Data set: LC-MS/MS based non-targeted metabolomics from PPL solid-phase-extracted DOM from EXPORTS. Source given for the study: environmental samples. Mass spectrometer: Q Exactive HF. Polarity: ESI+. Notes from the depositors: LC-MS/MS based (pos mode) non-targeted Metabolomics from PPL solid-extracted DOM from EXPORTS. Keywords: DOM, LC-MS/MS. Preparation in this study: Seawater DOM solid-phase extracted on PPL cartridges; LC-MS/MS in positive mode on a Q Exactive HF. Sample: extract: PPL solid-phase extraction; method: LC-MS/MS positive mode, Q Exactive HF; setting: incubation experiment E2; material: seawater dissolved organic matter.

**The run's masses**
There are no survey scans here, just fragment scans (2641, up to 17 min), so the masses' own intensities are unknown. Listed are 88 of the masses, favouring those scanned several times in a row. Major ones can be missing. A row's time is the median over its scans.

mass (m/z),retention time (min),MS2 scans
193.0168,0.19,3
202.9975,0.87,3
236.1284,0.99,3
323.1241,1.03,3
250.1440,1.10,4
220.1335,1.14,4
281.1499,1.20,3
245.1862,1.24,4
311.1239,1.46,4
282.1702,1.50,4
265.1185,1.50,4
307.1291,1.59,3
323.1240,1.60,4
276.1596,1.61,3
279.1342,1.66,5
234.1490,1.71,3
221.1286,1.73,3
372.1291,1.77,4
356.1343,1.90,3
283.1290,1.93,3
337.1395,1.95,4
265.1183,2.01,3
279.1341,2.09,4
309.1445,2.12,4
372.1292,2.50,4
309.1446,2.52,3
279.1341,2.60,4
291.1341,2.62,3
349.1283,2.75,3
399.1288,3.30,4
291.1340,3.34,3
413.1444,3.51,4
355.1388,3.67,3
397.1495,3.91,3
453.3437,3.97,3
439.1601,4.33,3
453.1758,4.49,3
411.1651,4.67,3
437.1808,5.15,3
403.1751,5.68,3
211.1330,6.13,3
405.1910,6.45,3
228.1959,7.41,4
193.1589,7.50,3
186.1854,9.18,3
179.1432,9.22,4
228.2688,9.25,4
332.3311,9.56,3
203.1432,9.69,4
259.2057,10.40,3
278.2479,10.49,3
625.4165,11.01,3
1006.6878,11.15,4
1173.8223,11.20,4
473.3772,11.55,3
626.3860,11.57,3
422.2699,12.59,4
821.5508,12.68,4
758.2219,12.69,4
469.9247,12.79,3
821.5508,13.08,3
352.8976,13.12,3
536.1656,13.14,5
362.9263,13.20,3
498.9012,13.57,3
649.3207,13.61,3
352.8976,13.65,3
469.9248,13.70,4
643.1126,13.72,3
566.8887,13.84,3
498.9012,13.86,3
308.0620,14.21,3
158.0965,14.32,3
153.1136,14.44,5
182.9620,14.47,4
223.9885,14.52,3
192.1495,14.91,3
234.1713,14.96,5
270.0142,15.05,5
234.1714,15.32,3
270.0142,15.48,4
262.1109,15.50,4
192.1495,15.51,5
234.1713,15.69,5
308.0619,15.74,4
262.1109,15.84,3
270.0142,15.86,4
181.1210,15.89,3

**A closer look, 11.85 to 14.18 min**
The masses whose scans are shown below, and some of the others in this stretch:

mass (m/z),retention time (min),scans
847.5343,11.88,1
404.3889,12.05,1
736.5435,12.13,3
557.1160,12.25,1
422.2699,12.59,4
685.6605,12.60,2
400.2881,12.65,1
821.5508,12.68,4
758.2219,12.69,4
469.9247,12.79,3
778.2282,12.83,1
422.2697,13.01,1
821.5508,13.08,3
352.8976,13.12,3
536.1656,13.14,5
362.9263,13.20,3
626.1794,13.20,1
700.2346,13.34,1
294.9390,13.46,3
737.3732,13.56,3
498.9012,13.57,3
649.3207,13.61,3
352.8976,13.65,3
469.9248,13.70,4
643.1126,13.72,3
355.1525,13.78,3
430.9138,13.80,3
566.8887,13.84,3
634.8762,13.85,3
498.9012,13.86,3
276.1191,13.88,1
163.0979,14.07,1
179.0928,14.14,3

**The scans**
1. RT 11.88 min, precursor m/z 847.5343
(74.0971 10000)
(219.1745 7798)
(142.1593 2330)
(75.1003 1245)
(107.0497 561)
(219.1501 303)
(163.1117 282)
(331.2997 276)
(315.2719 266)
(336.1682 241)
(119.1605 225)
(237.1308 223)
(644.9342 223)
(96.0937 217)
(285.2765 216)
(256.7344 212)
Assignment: Small ions: 142.1593 C9H20N+, 107.0497 C7H7O+, 74.0971 C4H12N+.

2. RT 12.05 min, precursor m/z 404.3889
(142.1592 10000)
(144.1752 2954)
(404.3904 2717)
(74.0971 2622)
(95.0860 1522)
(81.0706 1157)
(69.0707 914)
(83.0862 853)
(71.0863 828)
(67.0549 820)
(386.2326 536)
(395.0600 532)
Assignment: Likely formula C27H49NO ([M+H]+, ion C27H50NO+). (p = 0.90). Class: Fatty Acyls.
Ranked candidates for C27H49NO [M+H]+: N-nonyloctadeca-9,12,15-trienamide, CCC=CCC=CCC=CCCCCCCCC(=O)NCCCCCCCCC: 0.27 | amylamine-C22:3, CCC=CCC=CCC=CCCCCCCCCCCCC(=O)NCCCCC: 0.04 | not listed: 0.69
Peaks: 404.3904 precursor | 144.1752 C9H22N+ | 142.1592 C9H20N+ | 95.0860 C7H11+ | 83.0862 C6H11+ | 81.0706 C6H9+ | 74.0971 C4H12N+ | 71.0863 C5H11+ | 69.0707 C5H9+ | 67.0549 C5H7+

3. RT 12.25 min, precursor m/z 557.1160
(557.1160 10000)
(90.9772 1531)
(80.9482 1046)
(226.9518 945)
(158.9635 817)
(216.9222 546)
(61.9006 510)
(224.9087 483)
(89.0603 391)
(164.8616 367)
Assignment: Likely inorganic or metal-containing ion. (p = 0.65)

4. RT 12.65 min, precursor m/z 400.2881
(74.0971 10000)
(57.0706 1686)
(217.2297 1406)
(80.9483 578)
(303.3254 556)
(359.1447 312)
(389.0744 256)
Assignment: Small ions: 74.0971 C4H12N+. Ranked ion formulas (unconfirmed): C22H42NO3S+, score 0.42.

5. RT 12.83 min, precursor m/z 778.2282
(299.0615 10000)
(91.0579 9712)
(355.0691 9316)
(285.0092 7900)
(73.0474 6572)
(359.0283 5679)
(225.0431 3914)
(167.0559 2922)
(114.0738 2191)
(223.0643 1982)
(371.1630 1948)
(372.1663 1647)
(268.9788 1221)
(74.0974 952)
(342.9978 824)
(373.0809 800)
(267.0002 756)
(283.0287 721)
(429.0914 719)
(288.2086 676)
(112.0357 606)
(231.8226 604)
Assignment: Likely siloxane background ion. (p = 0.95)

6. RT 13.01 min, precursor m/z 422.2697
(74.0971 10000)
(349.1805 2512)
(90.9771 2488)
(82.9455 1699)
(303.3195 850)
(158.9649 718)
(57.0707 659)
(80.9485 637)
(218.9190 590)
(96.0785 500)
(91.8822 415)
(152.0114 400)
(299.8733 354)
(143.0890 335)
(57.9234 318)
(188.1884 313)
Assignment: Small ions: 74.0971 C4H12N+. Ranked ion formulas (unconfirmed): C27H36NO3+, score 0.15.

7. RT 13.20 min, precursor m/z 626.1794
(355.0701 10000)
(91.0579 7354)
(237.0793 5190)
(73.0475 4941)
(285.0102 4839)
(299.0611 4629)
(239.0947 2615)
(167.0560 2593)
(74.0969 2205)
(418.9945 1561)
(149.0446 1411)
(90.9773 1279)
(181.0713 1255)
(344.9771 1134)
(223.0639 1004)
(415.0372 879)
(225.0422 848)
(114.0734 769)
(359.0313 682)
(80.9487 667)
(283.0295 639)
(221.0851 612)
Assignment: Likely siloxane background ion. (p = 0.95)

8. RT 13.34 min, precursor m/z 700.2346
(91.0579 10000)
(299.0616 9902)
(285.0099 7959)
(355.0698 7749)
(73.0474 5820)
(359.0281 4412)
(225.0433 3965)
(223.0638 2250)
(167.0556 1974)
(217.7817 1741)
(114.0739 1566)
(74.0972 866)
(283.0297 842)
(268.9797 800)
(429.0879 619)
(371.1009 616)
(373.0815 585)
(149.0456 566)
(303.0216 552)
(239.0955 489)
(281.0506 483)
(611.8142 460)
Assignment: Likely siloxane background ion. (p = 0.95)

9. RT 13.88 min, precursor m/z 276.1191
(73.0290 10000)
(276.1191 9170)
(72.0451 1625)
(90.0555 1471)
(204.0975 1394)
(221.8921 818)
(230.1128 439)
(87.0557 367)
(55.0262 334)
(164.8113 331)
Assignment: The ion is C10H18N3O6+. (p = 0.96).
Peaks: 276.1191 precursor | 90.0555 C3H8NO2+ | 73.0290 C3H5O2+ | 72.0451 C3H6NO+

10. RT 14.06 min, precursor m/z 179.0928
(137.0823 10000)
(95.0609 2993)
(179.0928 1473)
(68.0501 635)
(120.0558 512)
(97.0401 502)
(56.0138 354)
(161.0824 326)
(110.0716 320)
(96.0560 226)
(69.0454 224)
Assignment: The ion is C8H11N4O+. (p = 1.00).
Peaks: 179.0928 precursor | 137.0823 C6H9N4+ (C2H2O lost) | 120.0558 C6H6N3+ (C2H5NO lost) | 97.0401 C4H5N2O+ (C4H6N2 lost) | 95.0609 C5H7N2+ (C3H4N2O lost) | 68.0501 C4H6N+

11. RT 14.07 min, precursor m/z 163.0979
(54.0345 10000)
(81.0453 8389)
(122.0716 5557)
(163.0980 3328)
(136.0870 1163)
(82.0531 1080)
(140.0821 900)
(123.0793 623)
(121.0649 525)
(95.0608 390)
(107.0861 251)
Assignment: The ion is C8H11N4+. (p = 1.00).
Peaks: 163.0980 precursor | 136.0870 C7H10N3+ (HCN lost) | 122.0716 C6H8N3+ (C2H3N lost) | 81.0453 C4H5N2+ (C4H6N2 lost) | 54.0345 C3H4N+

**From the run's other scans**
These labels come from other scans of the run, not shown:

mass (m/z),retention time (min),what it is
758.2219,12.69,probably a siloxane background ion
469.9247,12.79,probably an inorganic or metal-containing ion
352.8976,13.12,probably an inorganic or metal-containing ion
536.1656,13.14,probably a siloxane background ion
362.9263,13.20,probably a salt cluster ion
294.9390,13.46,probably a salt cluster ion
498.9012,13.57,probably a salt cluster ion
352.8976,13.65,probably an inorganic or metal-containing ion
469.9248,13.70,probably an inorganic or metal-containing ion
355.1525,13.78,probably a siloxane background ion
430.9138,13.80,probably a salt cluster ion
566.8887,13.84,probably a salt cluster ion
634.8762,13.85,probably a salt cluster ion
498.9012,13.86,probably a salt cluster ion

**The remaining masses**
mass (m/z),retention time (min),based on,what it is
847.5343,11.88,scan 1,unlabelled
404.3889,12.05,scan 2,probably C27H49NO [M+H]+
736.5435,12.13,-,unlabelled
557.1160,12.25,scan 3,probably an inorganic or metal-containing ion
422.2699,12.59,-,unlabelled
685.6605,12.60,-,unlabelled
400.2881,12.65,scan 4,unlabelled
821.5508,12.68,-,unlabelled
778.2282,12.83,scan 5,probably a siloxane background ion
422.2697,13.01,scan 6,unlabelled
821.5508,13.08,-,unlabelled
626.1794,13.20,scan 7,probably a siloxane background ion
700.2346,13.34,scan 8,probably a siloxane background ion
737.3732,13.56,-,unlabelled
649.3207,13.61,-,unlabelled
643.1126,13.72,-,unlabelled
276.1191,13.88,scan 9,C10H18N3O6+
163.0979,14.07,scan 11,C8H11N4+
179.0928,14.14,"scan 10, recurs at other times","C8H11N4O+ (perhaps background, or a peak's tail)"